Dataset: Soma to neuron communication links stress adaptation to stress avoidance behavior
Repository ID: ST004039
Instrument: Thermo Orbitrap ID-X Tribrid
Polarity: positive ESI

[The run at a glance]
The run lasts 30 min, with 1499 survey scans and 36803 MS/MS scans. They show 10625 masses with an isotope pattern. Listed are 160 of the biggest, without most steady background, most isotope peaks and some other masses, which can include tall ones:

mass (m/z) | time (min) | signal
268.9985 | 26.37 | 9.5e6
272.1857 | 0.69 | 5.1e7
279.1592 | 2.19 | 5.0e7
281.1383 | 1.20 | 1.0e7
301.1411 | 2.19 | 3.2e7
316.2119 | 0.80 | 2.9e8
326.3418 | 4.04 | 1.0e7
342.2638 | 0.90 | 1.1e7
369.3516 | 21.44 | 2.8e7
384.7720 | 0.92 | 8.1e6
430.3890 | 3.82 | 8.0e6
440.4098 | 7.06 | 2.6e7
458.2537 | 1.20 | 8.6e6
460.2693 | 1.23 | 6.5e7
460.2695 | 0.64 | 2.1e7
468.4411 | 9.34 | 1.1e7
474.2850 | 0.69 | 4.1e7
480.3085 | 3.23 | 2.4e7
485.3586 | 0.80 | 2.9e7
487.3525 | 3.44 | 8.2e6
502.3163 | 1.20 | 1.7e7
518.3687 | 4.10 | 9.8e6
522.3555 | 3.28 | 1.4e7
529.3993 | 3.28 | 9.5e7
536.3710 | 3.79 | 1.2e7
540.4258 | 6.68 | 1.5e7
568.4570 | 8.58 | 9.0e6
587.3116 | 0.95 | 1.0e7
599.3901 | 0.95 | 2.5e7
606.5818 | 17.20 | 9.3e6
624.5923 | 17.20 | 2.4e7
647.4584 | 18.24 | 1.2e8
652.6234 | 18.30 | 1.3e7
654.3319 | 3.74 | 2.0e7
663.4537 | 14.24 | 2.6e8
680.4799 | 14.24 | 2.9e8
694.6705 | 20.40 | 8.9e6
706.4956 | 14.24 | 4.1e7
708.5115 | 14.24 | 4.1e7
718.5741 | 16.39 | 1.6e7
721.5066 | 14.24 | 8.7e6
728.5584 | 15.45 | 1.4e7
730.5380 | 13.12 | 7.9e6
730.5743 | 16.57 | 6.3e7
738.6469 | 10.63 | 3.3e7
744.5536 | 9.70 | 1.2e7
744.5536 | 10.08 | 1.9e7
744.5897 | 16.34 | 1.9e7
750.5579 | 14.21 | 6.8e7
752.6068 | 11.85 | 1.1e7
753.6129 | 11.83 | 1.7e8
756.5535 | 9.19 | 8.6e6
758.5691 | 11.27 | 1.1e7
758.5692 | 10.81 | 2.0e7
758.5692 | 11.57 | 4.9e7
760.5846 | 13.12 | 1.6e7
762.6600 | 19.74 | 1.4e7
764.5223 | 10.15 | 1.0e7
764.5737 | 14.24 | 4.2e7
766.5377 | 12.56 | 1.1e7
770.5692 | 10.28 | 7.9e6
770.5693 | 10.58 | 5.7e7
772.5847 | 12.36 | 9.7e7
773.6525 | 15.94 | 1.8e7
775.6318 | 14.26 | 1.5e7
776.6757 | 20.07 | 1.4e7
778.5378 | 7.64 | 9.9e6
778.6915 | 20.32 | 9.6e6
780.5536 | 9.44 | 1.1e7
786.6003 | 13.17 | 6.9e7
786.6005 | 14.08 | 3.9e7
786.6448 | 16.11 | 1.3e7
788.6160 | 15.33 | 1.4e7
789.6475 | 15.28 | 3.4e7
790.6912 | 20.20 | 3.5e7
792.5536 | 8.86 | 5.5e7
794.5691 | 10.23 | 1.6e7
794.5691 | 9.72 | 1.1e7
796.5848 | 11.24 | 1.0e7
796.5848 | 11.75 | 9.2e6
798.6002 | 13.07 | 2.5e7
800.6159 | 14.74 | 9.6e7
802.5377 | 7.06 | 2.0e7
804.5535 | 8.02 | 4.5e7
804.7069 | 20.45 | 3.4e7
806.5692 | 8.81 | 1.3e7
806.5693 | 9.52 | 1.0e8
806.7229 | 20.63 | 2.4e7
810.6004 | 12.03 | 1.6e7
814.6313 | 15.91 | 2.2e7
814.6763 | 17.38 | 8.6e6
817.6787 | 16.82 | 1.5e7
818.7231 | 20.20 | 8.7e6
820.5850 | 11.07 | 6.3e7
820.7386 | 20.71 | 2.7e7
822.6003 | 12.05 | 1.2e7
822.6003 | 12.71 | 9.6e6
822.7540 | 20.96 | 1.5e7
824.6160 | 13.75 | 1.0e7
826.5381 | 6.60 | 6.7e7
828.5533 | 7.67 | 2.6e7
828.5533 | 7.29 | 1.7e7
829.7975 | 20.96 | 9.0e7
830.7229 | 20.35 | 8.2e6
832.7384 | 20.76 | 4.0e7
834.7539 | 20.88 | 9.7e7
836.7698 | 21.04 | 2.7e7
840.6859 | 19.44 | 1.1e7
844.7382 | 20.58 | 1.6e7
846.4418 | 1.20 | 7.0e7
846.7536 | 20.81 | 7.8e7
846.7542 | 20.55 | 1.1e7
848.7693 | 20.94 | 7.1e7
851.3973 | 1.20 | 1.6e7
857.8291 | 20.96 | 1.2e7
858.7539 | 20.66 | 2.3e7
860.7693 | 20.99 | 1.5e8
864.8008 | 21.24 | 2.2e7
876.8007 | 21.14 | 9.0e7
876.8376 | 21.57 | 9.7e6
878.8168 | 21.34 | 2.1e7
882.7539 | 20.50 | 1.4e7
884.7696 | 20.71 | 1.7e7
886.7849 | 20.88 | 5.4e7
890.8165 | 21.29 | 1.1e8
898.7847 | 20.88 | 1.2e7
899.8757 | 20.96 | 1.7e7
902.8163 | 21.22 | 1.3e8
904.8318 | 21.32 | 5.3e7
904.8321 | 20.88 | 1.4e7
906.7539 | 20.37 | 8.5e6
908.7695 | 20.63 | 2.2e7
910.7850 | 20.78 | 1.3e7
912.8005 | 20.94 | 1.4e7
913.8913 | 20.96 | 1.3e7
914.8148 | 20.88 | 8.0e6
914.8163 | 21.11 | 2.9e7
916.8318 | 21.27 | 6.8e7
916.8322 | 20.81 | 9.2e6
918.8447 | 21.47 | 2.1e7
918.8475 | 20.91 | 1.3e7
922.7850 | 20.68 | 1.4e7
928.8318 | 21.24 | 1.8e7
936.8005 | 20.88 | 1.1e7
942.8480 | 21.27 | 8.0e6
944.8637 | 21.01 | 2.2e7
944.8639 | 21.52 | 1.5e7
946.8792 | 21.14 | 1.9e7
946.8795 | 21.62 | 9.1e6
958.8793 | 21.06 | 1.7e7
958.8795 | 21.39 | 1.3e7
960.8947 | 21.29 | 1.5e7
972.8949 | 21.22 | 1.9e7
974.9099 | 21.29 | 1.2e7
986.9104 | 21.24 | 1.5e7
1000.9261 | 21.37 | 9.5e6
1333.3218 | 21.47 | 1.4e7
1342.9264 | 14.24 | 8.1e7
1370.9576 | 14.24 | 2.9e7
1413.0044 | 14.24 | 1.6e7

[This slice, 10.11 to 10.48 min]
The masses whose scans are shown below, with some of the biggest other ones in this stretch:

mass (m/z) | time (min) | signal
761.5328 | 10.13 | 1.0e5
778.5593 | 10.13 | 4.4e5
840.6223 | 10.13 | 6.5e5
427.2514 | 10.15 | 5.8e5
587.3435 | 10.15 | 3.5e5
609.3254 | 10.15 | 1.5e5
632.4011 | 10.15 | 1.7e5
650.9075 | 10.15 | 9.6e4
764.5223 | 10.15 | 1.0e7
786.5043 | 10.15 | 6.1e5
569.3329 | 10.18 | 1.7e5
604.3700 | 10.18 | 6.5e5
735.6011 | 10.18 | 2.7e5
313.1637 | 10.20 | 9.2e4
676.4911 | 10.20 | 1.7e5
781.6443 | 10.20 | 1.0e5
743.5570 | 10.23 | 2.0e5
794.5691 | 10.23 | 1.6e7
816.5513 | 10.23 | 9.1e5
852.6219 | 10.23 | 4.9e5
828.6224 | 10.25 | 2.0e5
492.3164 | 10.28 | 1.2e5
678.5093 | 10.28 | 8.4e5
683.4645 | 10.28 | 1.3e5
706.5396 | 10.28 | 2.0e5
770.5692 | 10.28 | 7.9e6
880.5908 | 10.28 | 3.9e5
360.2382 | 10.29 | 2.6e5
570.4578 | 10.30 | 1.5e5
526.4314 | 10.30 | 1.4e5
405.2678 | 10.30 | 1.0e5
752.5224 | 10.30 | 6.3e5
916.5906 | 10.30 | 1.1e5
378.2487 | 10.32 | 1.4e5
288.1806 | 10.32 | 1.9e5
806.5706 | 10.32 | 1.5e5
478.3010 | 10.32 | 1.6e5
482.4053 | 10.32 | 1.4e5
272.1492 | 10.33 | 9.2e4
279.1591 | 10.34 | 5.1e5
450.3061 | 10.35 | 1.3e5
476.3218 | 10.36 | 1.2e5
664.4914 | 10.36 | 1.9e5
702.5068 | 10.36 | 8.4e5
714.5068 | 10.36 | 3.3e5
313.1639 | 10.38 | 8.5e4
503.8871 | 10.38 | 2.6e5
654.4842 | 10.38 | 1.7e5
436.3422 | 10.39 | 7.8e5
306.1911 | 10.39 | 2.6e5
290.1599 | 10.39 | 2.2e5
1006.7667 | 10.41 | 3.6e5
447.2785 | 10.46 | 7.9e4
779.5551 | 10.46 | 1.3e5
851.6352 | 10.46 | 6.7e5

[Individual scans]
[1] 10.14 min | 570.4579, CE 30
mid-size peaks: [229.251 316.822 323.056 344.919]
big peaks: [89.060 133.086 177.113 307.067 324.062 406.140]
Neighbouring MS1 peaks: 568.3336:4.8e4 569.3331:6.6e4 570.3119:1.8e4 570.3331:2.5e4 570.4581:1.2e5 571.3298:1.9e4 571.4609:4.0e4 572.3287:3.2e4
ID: Composition C29H64NO9+; not identified further. This scan alone may not settle the call.

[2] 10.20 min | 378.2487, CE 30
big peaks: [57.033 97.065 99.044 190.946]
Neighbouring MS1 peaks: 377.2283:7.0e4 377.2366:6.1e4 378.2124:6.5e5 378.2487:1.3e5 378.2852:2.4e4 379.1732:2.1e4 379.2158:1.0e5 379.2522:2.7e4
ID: Composition C18H36NO7+; not identified further.
Peak formulas, by exact mass:
57.033 C3H5O+
97.065 C6H9O+
99.044 C5H7O2+

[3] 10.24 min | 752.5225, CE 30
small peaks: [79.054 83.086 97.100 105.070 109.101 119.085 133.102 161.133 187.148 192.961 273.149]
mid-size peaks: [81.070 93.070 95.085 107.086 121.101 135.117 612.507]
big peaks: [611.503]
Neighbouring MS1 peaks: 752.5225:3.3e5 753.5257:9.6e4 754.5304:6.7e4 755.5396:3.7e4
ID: phosphatidylethanolamine; PE 37:5; C42H74NO8P; [M+H]+. Sum composition; the individual chains are not resolved.
Peak formulas, by exact mass:
79.054 C6H7+
81.070 C6H9+
93.070 C7H9+
95.085 C7H11+
97.100 C7H13+
107.086 C8H11+
121.101 C9H13+
133.102 C10H13+
135.117 C10H15+
161.133 C12H17+
611.503 C40H67O4+

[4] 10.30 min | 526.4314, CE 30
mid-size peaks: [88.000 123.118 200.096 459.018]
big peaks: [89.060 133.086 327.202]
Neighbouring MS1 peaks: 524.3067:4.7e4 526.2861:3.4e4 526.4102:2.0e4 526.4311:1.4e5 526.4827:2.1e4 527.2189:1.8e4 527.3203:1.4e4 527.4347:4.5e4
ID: Likely formula C27H56O8 ([M+NH4]+, ion C27H60NO8+). Likely class: Organooxygen compounds.
Peak formulas, by exact mass:
327.202 C14H31O8+

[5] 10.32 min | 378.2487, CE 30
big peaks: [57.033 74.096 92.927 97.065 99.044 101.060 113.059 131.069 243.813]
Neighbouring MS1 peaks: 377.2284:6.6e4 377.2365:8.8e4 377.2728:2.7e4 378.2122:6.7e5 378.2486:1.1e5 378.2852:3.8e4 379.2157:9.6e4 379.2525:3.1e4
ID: Composition C18H36NO7+; not identified further.
Peak formulas, by exact mass:
57.033 C3H5O+
74.096 C4H12N+
97.065 C6H9O+
99.044 C5H7O2+
101.060 C5H9O2+
113.059 C6H9O2+

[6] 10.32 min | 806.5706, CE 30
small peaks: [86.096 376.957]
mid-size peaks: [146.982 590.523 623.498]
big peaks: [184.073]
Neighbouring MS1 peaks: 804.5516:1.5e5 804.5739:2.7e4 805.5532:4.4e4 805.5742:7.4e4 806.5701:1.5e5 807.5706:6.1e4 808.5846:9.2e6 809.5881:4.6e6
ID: Likely formula C46H80NO8P ([M+H]+, ion C46H81NO8P+). Likely class: Glycerophospholipids.
Peak formulas, by exact mass:
86.096 C5H12N+
184.073 C5H15NO4P+

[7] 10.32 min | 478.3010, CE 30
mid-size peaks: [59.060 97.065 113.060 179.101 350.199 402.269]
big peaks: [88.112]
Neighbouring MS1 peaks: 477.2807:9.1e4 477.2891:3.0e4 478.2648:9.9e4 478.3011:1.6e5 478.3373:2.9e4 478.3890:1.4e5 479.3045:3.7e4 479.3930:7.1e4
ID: Small ions: 113.060 C6H9O2+, 97.065 C6H9O+, 88.112 C5H14N+, 59.060 C2H7N2+. The spectrum may be mixed.

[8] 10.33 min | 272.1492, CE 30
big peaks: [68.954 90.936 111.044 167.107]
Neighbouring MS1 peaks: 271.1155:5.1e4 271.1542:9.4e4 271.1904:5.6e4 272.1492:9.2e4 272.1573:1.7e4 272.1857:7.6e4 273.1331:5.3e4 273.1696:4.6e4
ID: Best ion formula, uncertain: C13H22NO5+. The spectrum may be mixed.
Peak formulas, by exact mass:
111.044 C6H7O2+
167.107 C10H15O2+

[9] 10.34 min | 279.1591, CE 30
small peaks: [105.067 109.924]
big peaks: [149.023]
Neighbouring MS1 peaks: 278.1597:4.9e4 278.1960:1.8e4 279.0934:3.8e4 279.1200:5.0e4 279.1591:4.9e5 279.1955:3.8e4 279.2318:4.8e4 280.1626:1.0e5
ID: Best ion formula, uncertain: C16H23O4+.
Candidates for C16H22O4 [M+H]+, with the chance of each:
0.26 Dibutyl phthalate, CCCCOC(=O)c1ccccc1C(=O)OCCCC
0.06 Diisobutyl phthalate, CC(C)COC(=O)c1ccccc1C(=O)OCC(C)C
0.05 Octyl hydrogen phthalate, CCCCCCCCOC(=O)c1ccccc1C(=O)O
0.63 other
Peak formulas, by exact mass:
149.023 C8H5O3+

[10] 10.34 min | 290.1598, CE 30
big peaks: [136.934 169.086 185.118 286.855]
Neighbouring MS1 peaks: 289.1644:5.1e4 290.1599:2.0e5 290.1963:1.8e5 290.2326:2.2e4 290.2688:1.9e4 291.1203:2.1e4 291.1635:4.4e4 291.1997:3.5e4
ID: Composition C13H24NO6+; not identified further. This scan alone may not settle the call. The spectrum may be mixed.
Candidates for C13H23NO6 [M+H]+, with the chance of each:
0.15 diethyl 2-[(2S)-4-methyl-1-nitropentan-2-yl]propanedioate, CCOC(=O)C(C(=O)OCC)C(CC(C)C)C[N+](=O)[O-]
0.85 other
Peak formulas, by exact mass:
169.086 C9H13O3+

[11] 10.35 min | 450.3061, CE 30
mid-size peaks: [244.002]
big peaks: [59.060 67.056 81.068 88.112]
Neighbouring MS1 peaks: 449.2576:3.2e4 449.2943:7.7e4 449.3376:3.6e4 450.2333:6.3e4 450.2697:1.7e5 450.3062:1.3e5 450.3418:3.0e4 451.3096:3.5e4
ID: Small ions: 88.112 C5H14N+, 59.060 C2H7N2+. The spectrum may be mixed.

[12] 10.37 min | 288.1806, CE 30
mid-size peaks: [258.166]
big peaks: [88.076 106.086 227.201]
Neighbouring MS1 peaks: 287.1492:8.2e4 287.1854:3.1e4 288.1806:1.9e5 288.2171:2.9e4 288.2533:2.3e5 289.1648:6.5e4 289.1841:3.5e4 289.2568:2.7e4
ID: Composition C14H26NO5+; not identified further. This scan alone may not settle the call. The spectrum may be mixed.
Peak formulas, by exact mass:
88.076 C4H10NO+
106.086 C4H12NO2+

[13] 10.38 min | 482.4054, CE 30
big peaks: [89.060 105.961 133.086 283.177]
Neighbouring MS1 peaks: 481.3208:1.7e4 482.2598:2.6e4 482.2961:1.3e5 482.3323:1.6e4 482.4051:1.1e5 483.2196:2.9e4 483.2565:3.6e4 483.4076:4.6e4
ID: Likely formula C25H52O7 ([M+NH4]+, ion C25H56NO7+). Likely class: Organooxygen compounds. This scan alone may not settle the call. The spectrum may be mixed.
Candidates for C25H52O7 [M+NH4]+, with the chance of each:
0.34 CCCCCCCCCCCCCOCCOCCOCCOCCOCCOCCO
0.66 other

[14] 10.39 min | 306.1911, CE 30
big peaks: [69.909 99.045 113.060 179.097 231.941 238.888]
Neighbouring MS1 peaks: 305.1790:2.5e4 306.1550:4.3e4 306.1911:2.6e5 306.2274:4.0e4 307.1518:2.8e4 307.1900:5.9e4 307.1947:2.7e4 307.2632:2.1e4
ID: Best ion formula, uncertain: C14H28NO6+. This scan alone may not settle the call. Much of the strong signal is not assigned to this ion.

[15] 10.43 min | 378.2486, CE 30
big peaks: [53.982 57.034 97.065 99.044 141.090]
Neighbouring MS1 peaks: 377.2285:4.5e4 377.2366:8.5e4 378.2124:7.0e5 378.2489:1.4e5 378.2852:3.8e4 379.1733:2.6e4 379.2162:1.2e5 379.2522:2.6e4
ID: Best ion formula, uncertain: C18H36NO7+. The spectrum may be mixed.
Peak formulas, by exact mass:
57.034 C3H5O+
97.065 C6H9O+
99.044 C5H7O2+
141.090 C8H13O2+

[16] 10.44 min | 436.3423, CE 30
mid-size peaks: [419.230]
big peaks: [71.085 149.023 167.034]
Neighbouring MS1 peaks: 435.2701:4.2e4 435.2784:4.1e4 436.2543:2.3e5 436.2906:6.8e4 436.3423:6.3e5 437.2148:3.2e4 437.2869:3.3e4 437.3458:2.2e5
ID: Likely formula C26H42O4 ([M+NH4]+, ion C26H46NO4+). Likely class: Benzene and substituted derivatives.
Candidates for C26H42O4 [M+NH4]+, with the chance of each:
0.11 Dinonyl phthalate, CCCCCCCCCOC(=O)c1ccccc1C(=O)OCCCCCCCCC
0.05 Octyl decyl phthalate, CCCCCCCCCCOC(=O)c1ccccc1C(=O)OCCCCCCCC
0.04 1-O-heptyl 2-O-undecyl benzene-1,2-dicarboxylate, CCCCCCCCCCCOC(=O)c1ccccc1C(=O)OCCCCCCC
0.03 bis(2-ethylheptyl) benzene-1,2-dicarboxylate, CCCCCC(CC)COC(=O)c1ccccc1C(=O)OCC(CC)CCCCC
0.77 other
Peak formulas, by exact mass:
71.085 C5H11+
149.023 C8H5O3+
167.034 C8H7O4+

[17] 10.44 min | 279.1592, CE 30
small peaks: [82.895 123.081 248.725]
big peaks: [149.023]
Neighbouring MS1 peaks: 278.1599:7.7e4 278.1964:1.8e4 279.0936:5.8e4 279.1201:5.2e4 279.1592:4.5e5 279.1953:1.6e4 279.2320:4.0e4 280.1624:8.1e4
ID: Likely formula C16H22O4 ([M+H]+, ion C16H23O4+). Likely class: Benzene and substituted derivatives.
Candidates for C16H22O4 [M+H]+, with the chance of each:
0.26 Dibutyl phthalate, CCCCOC(=O)c1ccccc1C(=O)OCCCC
0.05 Diisobutyl phthalate, CC(C)COC(=O)c1ccccc1C(=O)OCC(C)C
0.05 Octyl hydrogen phthalate, CCCCCCCCOC(=O)c1ccccc1C(=O)O
0.64 other
Peak formulas, by exact mass:
149.023 C8H5O3+

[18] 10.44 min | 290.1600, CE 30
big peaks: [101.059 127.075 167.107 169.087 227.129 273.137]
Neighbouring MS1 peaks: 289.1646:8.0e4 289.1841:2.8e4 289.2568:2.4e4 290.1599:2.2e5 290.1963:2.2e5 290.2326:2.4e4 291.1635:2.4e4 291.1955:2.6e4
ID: Best ion formula, uncertain: C13H24NO6+. This scan alone may not settle the call. The spectrum may be mixed.
Peak formulas, by exact mass:
101.059 C5H9O2+
127.075 C7H11O2+
167.107 C10H15O2+
169.087 C9H13O3+

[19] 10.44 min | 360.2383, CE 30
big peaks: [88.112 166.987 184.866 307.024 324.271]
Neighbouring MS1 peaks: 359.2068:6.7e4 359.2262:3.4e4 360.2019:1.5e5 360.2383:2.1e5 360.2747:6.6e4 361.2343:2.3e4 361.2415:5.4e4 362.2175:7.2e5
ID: Best ion formula, uncertain: C18H34NO6+. This scan alone may not settle the call. Much of the strong signal is not assigned to this ion. The spectrum may be mixed.

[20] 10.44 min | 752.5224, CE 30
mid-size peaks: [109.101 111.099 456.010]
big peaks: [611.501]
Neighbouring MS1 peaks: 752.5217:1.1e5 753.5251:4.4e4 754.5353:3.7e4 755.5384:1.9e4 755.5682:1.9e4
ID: Composition C42H75NO8P+; not identified further.

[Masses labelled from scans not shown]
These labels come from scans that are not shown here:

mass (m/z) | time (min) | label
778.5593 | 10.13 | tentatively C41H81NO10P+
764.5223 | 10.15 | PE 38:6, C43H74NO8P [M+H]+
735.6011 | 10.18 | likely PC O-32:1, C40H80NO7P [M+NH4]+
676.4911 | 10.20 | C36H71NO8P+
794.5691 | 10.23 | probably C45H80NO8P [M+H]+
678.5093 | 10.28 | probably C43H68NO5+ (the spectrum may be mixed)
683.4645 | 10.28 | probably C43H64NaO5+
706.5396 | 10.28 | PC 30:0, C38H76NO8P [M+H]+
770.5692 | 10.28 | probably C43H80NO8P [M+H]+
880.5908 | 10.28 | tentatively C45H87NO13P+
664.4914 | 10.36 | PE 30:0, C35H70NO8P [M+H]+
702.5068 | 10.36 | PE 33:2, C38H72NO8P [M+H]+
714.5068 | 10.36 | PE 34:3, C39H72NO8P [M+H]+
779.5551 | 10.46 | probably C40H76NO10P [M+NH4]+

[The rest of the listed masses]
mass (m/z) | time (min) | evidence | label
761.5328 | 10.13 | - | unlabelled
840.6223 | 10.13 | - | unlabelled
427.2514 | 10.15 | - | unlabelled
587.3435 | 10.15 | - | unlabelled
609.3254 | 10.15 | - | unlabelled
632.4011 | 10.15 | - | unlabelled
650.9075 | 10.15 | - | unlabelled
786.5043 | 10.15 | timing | probably [M+Na]+ of the molecule that gives 764.5223 (PE 38:6)
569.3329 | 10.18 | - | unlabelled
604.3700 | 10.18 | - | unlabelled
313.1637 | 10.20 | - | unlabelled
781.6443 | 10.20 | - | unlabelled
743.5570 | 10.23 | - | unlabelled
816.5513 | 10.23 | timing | probably [M+Na]+ of the molecule that gives 794.5691 (C45H80NO8P)
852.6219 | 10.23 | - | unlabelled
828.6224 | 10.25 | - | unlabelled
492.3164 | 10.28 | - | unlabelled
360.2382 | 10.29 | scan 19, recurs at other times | tentatively C18H34NO6+ (the spectrum may be mixed) (perhaps background, or a peak's tail)
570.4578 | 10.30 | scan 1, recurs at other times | probably C29H64NO9+ (perhaps background, or a peak's tail)
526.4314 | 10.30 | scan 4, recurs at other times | probably C27H56O8 [M+NH4]+ (perhaps background, or a peak's tail)
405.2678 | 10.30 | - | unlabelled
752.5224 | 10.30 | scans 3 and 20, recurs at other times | PE 37:5, C42H74NO8P [M+H]+ (perhaps background, or a peak's tail)
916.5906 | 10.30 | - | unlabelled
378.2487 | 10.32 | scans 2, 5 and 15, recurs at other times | C18H36NO7+ (perhaps background, or a peak's tail)
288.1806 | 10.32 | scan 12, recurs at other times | probably C14H26NO5+ (the spectrum may be mixed) (perhaps background, or a peak's tail)
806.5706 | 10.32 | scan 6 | probably C46H80NO8P [M+H]+
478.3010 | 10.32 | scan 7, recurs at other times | unlabelled (perhaps background, or a peak's tail)
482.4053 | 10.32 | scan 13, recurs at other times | probably C25H52O7 [M+NH4]+ (the spectrum may be mixed) (perhaps background, or a peak's tail)
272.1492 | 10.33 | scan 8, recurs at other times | tentatively C13H22NO5+ (the spectrum may be mixed) (perhaps background, or a peak's tail)
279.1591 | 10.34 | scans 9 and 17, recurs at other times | probably C16H22O4 [M+H]+ (perhaps background, or a peak's tail)
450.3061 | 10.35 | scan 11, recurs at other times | unlabelled (perhaps background, or a peak's tail)
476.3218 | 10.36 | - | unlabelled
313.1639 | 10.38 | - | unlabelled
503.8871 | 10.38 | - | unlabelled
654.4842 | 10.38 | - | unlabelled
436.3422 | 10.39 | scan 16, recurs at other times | probably C26H42O4 [M+NH4]+ (perhaps background, or a peak's tail)
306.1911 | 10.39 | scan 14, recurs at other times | tentatively C14H28NO6+ (the spectrum may be mixed) (perhaps background, or a peak's tail)
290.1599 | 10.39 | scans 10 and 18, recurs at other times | probably C13H24NO6+ (the spectrum may be mixed) (perhaps background, or a peak's tail)
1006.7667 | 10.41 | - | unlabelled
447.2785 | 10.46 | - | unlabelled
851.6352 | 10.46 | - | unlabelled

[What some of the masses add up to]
- At 10.15 min, 2 masses probably come from one molecule, PE 38:6 (C43H74NO8P): 764.5223 [M+H]+ and 786.5043 [M+Na]+.
- At 10.23 min, 2 masses probably come from one molecule, C45H80NO8P: 794.5691 [M+H]+ and 816.5513 [M+Na]+.